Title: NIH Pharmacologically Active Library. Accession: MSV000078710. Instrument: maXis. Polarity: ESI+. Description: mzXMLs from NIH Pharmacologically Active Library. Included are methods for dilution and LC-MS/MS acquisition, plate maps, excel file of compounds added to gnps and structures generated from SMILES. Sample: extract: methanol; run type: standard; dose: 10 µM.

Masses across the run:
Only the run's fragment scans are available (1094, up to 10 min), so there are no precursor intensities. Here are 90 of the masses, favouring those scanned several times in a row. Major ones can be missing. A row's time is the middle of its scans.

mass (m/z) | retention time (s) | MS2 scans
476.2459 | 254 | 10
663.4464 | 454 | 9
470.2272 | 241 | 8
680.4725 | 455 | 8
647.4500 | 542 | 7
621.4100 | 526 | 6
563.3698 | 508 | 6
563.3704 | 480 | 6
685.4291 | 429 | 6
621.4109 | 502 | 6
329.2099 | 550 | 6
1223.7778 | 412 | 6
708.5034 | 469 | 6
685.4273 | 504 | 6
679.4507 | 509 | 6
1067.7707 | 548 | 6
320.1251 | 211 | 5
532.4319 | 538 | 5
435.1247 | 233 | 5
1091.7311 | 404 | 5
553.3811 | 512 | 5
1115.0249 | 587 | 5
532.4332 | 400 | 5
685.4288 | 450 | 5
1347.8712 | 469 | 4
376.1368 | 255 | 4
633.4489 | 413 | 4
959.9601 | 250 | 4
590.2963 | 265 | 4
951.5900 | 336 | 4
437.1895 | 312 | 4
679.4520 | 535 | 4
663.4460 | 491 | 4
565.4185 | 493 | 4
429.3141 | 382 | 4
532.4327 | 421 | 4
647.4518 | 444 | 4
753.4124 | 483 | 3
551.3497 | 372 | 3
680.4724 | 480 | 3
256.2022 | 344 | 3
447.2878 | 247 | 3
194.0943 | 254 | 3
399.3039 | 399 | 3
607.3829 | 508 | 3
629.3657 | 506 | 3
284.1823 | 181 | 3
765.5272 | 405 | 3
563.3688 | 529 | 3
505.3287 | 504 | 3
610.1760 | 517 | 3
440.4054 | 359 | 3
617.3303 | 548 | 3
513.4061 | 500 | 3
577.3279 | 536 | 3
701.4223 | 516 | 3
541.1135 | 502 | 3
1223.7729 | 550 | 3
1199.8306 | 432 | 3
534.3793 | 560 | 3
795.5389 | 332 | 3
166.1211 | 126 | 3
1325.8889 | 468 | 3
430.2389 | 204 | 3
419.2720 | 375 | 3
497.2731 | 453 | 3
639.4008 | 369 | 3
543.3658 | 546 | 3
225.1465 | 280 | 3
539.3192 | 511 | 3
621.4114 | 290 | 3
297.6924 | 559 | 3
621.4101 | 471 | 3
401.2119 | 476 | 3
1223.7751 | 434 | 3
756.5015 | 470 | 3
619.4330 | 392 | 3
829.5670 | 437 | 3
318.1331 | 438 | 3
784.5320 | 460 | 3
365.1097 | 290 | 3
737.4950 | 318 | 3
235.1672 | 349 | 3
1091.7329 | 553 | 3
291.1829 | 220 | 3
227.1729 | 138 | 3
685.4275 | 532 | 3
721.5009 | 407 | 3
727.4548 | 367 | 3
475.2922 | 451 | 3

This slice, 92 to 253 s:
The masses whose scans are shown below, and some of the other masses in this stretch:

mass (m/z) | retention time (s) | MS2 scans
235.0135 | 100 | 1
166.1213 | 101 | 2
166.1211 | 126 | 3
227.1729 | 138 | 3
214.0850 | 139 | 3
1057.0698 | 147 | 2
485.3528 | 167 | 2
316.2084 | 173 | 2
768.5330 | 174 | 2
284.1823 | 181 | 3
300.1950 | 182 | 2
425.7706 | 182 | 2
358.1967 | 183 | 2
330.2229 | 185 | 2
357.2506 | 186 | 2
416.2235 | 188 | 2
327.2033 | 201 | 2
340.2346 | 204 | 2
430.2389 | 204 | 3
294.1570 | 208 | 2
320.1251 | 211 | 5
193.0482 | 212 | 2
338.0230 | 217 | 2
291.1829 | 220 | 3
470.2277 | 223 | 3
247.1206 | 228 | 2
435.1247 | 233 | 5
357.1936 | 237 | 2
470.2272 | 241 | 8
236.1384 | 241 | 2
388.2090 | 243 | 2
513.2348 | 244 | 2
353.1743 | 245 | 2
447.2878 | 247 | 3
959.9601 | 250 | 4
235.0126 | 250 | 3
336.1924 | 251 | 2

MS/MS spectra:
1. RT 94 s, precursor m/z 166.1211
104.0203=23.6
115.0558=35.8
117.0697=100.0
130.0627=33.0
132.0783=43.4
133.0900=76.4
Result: Composition C10H16NO+; not identified further. Likely class: Benzene and substituted derivatives.
Fragment ions:
  m/z 117.0697 C9H9+

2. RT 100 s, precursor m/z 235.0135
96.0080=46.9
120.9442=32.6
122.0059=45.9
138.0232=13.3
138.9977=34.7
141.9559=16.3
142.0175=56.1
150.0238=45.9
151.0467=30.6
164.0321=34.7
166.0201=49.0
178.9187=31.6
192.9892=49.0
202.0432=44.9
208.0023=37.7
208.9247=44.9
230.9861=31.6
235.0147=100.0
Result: [M+H]+ of C8H5F3N2OS; best candidate, uncertain: Riluzole, Nc1nc2ccc(OC(F)(F)F)cc2s1.

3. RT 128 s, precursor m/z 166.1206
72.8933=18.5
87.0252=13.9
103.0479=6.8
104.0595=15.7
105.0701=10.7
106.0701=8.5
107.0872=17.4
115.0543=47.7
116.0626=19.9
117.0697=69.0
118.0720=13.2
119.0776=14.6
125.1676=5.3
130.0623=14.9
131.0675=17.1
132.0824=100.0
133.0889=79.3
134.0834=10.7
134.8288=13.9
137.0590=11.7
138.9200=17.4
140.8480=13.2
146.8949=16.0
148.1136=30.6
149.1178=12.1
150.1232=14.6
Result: Tentative composition C10H16NO+. Much of the strong signal is not assigned to this ion.

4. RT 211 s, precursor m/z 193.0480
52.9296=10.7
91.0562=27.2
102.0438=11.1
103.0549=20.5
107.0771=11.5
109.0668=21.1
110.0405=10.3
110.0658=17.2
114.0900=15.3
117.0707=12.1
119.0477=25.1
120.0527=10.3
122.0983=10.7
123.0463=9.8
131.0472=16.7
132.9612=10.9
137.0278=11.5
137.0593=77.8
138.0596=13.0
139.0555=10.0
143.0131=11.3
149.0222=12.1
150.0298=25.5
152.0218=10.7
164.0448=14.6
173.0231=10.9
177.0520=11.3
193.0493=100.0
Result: Tentative composition C10H9O4+.

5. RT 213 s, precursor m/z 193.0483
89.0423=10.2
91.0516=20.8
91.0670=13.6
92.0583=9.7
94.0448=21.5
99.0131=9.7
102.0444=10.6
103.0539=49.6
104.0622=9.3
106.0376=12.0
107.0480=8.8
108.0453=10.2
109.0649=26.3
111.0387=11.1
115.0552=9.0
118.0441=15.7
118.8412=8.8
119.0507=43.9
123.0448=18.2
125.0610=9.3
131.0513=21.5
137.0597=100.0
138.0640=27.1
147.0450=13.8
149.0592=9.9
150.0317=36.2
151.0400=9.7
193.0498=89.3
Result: Composition C10H9O4+; not identified further. Likely class: Coumarins and derivatives.
Fragment ions:
  m/z 103.0539 C8H7+
  m/z 107.0480 C7H7O+
  m/z 109.0649 C7H9O+
  m/z 115.0552 C9H7+
  m/z 119.0507 C8H7O+
  m/z 123.0448 C7H7O2+
  m/z 137.0597 C8H9O2+
  m/z 147.0450 C9H7O2+
  m/z 149.0592 C9H9O2+
  m/z 151.0400 C8H7O3+
  m/z 193.0498 C10H9O4+ precursor
Possible structures for C10H8O4 [M+H]+ (probability):
  10% 4-Methylesculetin, Cc1cc(=O)oc2cc(O)c(O)cc12
  7% 5,7-dihydroxy-4-methylcoumarin, Cc1cc(=O)oc2cc(O)cc(O)c12
  83% not listed

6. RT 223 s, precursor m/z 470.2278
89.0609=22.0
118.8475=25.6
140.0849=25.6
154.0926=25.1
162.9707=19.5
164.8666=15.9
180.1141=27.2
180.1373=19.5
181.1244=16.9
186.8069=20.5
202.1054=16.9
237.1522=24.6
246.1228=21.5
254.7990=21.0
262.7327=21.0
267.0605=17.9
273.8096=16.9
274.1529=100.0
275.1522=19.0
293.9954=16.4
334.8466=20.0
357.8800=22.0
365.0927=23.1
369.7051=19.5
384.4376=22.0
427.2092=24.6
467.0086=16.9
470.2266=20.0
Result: Likely nefazodone, CCc1nn(CCCN2CCN(c3cccc(Cl)c3)CC2)c(=O)n1CCOc1ccccc1 (C25H32ClN5O2, [M+H]+). Much of the strong signal is not assigned to this ion.

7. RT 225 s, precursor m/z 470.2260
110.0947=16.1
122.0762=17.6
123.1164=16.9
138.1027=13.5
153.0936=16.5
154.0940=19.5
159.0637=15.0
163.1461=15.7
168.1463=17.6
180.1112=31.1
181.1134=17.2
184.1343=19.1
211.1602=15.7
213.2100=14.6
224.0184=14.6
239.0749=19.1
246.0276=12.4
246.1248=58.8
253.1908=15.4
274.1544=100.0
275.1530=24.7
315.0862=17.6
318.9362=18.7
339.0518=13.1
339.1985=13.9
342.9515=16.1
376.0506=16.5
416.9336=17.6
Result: [M+H]+ of C25H32ClN5O2; best candidate, uncertain: nefazodone, CCc1nn(CCCN2CCN(c3cccc(Cl)c3)CC2)c(=O)n1CCOc1ccccc1.
Fragment ions:
  m/z 110.0947 C7H12N+
  m/z 123.1164 C9H15+
  m/z 138.1027 C7H12N3+
  m/z 163.1461 C12H19+
  m/z 180.1112 C9H14N3O+
  m/z 184.1343 C10H18NO2+
  m/z 253.1908 C14H25N2O2+
  m/z 315.0862 C17H16ClN2O2+
Possible structures for C25H32ClN5O2 [M+H]+ (probability):
  56% nefazodone, CCc1nn(CCCN2CCN(c3cccc(Cl)c3)CC2)c(=O)n1CCOc1ccccc1
  44% not listed

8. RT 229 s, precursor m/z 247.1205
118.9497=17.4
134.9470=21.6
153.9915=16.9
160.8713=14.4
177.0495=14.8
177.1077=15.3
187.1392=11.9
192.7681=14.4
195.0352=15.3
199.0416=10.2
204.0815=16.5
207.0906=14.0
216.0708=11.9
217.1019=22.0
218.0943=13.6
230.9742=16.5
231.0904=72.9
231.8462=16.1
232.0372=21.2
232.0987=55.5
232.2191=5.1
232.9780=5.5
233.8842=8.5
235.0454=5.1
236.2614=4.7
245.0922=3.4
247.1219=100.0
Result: Tentative composition C17H15N2+.

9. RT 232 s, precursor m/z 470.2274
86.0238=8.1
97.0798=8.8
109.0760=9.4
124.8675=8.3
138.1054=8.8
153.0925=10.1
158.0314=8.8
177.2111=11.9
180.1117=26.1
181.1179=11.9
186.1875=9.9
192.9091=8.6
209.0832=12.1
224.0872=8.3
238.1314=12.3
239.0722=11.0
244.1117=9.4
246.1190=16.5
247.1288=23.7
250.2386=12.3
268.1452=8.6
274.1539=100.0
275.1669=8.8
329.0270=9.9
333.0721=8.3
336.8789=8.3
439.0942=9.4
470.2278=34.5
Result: Best structure, with high confidence: nefazodone, CCc1nn(CCCN2CCN(c3cccc(Cl)c3)CC2)c(=O)n1CCOc1ccccc1 (C25H32ClN5O2, [M+H]+). Likely class: Diazinanes.
Fragment ions:
  m/z 86.0238 C3H4NO2+
  m/z 109.0760 C6H9N2+
  m/z 180.1117 C9H14N3O+
  m/z 247.1288 C10H20ClN4O+
  m/z 470.2278 C25H33ClN5O2+ precursor
Possible structures for C25H32ClN5O2 [M+H]+ (probability):
  100% nefazodone, CCc1nn(CCCN2CCN(c3cccc(Cl)c3)CC2)c(=O)n1CCOc1ccccc1
  0% not listed

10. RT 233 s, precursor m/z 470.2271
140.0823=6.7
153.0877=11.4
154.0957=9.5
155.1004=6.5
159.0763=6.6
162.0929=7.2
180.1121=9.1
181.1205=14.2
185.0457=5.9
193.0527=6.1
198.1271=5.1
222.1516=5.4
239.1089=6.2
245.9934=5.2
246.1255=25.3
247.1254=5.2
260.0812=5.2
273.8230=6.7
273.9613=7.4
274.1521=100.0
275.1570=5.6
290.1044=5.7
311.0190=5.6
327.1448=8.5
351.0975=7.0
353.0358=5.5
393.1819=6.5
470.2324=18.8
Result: Likely nefazodone, CCc1nn(CCCN2CCN(c3cccc(Cl)c3)CC2)c(=O)n1CCOc1ccccc1 (C25H32ClN5O2, [M+H]+).
Fragment ions:
  m/z 140.0823 C6H10N3O+
  m/z 154.0957 C7H12N3O+
  m/z 180.1121 C9H14N3O+
  m/z 193.0527 C10H10ClN2+
  m/z 198.1271 C14H16N+
  m/z 247.1254 C16H20Cl+
  m/z 260.0812 C15H15ClNO+
  m/z 274.1521 C15H20N3O2+
  m/z 290.1044 C15H17ClN3O+
  m/z 393.1819 C23H26ClN4+
  m/z 470.2324 C25H33ClN5O2+ precursor
Possible structures for C25H32ClN5O2 [M+H]+ (probability):
  85% nefazodone, CCc1nn(CCCN2CCN(c3cccc(Cl)c3)CC2)c(=O)n1CCOc1ccccc1
  8% CCc1nn(CCOc2ccccc2)c(=O)n1CCCN1CCN(c2cccc(Cl)c2)CC1
  7% not listed

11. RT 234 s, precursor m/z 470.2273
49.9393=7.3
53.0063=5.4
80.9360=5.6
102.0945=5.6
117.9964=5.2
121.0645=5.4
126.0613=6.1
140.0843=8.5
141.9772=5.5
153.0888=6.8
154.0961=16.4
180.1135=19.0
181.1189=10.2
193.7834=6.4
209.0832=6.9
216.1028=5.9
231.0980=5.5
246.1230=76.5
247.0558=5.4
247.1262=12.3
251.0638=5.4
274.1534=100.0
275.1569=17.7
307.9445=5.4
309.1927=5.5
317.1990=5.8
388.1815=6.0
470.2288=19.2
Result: Best structure, with high confidence: nefazodone, CCc1nn(CCCN2CCN(c3cccc(Cl)c3)CC2)c(=O)n1CCOc1ccccc1 (C25H32ClN5O2, [M+H]+). Likely class: Diazinanes.
Fragment ions:
  m/z 121.0645 C8H9O+
  m/z 154.0961 C7H12N3O+
  m/z 181.1189 C6H18ClN4+
  m/z 231.0980 C9H16ClN4O+
  m/z 251.0638 C17H12Cl+
  m/z 309.1927 C20H25N2O+
  m/z 388.1815 C21H27ClN3O2+
  m/z 470.2288 C25H33ClN5O2+ precursor
Possible structures for C25H32ClN5O2 [M+H]+ (probability):
  95% nefazodone, CCc1nn(CCCN2CCN(c3cccc(Cl)c3)CC2)c(=O)n1CCOc1ccccc1
  5% not listed

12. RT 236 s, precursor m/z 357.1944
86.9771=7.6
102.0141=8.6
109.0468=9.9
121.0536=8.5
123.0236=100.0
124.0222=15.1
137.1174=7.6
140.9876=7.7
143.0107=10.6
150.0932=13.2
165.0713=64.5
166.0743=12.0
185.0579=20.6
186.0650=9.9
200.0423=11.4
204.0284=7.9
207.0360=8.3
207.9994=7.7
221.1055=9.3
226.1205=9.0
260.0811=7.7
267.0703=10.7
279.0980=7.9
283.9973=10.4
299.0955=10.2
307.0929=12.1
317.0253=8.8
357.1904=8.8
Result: [M+H]+ of C21H25FN2O2; best candidate, uncertain: Fluanisone, COc1ccccc1N1CCN(CCCC(=O)c2ccc(F)cc2)CC1. Likely class: Organooxygen compounds.
Fragment ions:
  m/z 150.0932 C6H13FNO2+
  m/z 185.0579 C12H9O2+
Possible structures for C21H25FN2O2 [M+H]+ (probability):
  56% Fluanisone, COc1ccccc1N1CCN(CCCC(=O)c2ccc(F)cc2)CC1
  9% COc1ccccc1N1CCN(CCCC(=O)c2cccc(F)c2)CC1
  35% not listed

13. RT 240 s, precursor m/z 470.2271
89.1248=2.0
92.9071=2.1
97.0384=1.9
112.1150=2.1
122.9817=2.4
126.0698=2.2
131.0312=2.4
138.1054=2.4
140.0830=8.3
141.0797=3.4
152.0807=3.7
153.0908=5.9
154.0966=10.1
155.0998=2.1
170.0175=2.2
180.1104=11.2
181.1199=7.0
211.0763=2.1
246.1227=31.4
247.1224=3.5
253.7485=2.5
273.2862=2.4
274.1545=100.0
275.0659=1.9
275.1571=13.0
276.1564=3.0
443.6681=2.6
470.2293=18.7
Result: Best structure, with high confidence: nefazodone, CCc1nn(CCCN2CCN(c3cccc(Cl)c3)CC2)c(=O)n1CCOc1ccccc1 (C25H32ClN5O2, [M+H]+). Likely class: Diazinanes.
Fragment ions:
  m/z 154.0966 C7H12N3O+
  m/z 470.2293 C25H33ClN5O2+ precursor
Possible structures for C25H32ClN5O2 [M+H]+ (probability):
  98% nefazodone, CCc1nn(CCCN2CCN(c3cccc(Cl)c3)CC2)c(=O)n1CCOc1ccccc1
  2% not listed

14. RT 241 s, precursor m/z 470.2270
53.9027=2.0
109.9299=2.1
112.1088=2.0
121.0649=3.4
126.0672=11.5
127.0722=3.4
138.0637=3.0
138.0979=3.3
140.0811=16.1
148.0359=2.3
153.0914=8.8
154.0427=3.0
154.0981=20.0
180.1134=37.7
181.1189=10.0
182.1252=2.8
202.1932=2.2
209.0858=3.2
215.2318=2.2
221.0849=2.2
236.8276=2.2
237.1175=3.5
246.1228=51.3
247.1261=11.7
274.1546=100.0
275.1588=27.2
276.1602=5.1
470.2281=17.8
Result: Best structure, with high confidence: nefazodone, CCc1nn(CCCN2CCN(c3cccc(Cl)c3)CC2)c(=O)n1CCOc1ccccc1 (C25H32ClN5O2, [M+H]+). Likely class: Diazinanes.
Fragment ions:
  m/z 140.0811 C6H10N3O+
  m/z 154.0981 C7H12N3O+
  m/z 470.2281 C25H33ClN5O2+ precursor
Possible structures for C25H32ClN5O2 [M+H]+ (probability):
  99% nefazodone, CCc1nn(CCCN2CCN(c3cccc(Cl)c3)CC2)c(=O)n1CCOc1ccccc1
  1% not listed

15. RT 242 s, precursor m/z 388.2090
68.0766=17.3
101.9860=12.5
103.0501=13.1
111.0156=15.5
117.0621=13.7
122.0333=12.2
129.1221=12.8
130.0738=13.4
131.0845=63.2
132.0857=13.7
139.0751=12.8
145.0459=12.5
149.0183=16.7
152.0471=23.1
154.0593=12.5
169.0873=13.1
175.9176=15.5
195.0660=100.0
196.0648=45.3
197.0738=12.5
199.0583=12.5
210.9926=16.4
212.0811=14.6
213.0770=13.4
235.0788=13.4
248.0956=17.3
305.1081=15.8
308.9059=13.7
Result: [M+H]+ of C22H29NO5; best candidate, uncertain: Trimebutine, CCC(COC(=O)c1cc(OC)c(OC)c(OC)c1)(c1ccccc1)N(C)C. Much of the strong signal is not assigned to this ion.

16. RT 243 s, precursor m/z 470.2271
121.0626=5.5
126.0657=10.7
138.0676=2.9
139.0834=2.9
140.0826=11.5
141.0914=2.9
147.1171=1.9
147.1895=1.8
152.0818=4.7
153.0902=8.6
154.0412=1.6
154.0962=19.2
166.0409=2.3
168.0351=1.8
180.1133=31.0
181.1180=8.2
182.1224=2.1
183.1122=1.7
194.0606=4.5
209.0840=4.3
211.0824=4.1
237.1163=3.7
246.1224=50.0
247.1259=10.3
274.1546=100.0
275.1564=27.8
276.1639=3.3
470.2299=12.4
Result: Best structure, with high confidence: nefazodone, CCc1nn(CCCN2CCN(c3cccc(Cl)c3)CC2)c(=O)n1CCOc1ccccc1 (C25H32ClN5O2, [M+H]+).
Fragment ions:
  m/z 126.0657 C5H8N3O+
  m/z 154.0962 C7H12N3O+
  m/z 194.0606 C13H8NO+
  m/z 470.2299 C25H33ClN5O2+ precursor
Possible structures for C25H32ClN5O2 [M+H]+ (probability):
  99% nefazodone, CCc1nn(CCCN2CCN(c3cccc(Cl)c3)CC2)c(=O)n1CCOc1ccccc1
  1% not listed

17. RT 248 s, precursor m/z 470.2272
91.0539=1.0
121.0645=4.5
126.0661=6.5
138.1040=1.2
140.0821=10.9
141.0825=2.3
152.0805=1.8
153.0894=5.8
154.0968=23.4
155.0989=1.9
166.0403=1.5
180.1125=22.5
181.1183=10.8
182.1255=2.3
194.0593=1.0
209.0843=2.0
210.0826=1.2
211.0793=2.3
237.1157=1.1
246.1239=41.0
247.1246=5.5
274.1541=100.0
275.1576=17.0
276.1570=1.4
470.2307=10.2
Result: Best structure, with high confidence: nefazodone, CCc1nn(CCCN2CCN(c3cccc(Cl)c3)CC2)c(=O)n1CCOc1ccccc1 (C25H32ClN5O2, [M+H]+). Likely class: Diazinanes.
Fragment ions:
  m/z 121.0645 C8H9O+
  m/z 126.0661 C5H8N3O+
  m/z 140.0821 C6H10N3O+
  m/z 154.0968 C7H12N3O+
  m/z 470.2307 C25H33ClN5O2+ precursor
Possible structures for C25H32ClN5O2 [M+H]+ (probability):
  100% nefazodone, CCc1nn(CCCN2CCN(c3cccc(Cl)c3)CC2)c(=O)n1CCOc1ccccc1
  0% not listed

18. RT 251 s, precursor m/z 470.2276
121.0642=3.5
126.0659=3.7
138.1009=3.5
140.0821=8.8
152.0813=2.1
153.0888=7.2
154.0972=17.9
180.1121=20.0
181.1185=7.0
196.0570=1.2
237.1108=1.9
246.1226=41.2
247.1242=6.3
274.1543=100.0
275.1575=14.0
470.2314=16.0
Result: Best structure, with high confidence: nefazodone, CCc1nn(CCCN2CCN(c3cccc(Cl)c3)CC2)c(=O)n1CCOc1ccccc1 (C25H32ClN5O2, [M+H]+).
Fragment ions:
  m/z 140.0821 C6H10N3O+
  m/z 154.0972 C7H12N3O+
  m/z 180.1121 C9H14N3O+
Possible structures for C25H32ClN5O2 [M+H]+ (probability):
  100% nefazodone, CCc1nn(CCCN2CCN(c3cccc(Cl)c3)CC2)c(=O)n1CCOc1ccccc1
  0% not listed

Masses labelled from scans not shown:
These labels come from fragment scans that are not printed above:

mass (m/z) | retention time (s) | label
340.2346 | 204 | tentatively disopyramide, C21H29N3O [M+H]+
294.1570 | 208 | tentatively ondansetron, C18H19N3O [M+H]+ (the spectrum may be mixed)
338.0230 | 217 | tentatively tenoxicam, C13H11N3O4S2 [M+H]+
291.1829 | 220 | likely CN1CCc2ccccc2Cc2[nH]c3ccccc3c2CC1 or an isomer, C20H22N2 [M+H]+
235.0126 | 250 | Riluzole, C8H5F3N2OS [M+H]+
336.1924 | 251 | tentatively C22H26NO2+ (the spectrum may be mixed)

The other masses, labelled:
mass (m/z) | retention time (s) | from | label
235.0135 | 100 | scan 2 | tentatively Riluzole, C8H5F3N2OS [M+H]+
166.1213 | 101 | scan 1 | C10H16NO+
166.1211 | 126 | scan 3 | tentatively C10H16NO+ (the spectrum may be mixed)
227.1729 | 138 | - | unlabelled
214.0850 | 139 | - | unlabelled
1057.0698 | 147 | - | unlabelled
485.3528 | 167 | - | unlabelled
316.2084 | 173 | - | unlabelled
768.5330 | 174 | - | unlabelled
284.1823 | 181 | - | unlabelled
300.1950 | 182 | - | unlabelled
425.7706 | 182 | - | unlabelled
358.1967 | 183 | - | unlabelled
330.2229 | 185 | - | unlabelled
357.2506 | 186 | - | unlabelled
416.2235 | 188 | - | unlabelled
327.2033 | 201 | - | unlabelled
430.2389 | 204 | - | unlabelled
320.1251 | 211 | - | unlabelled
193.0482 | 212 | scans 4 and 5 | tentatively C10H9O4+
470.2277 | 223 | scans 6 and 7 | likely nefazodone, C25H32ClN5O2 [M+H]+ (the spectrum may be mixed)
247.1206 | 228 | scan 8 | tentatively C17H15N2+
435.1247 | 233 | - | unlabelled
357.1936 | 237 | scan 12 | tentatively Fluanisone, C21H25FN2O2 [M+H]+
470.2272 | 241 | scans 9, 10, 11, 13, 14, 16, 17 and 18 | nefazodone, C25H32ClN5O2 [M+H]+
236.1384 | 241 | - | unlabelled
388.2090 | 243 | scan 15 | tentatively Trimebutine, C22H29NO5 [M+H]+ (the spectrum may be mixed)
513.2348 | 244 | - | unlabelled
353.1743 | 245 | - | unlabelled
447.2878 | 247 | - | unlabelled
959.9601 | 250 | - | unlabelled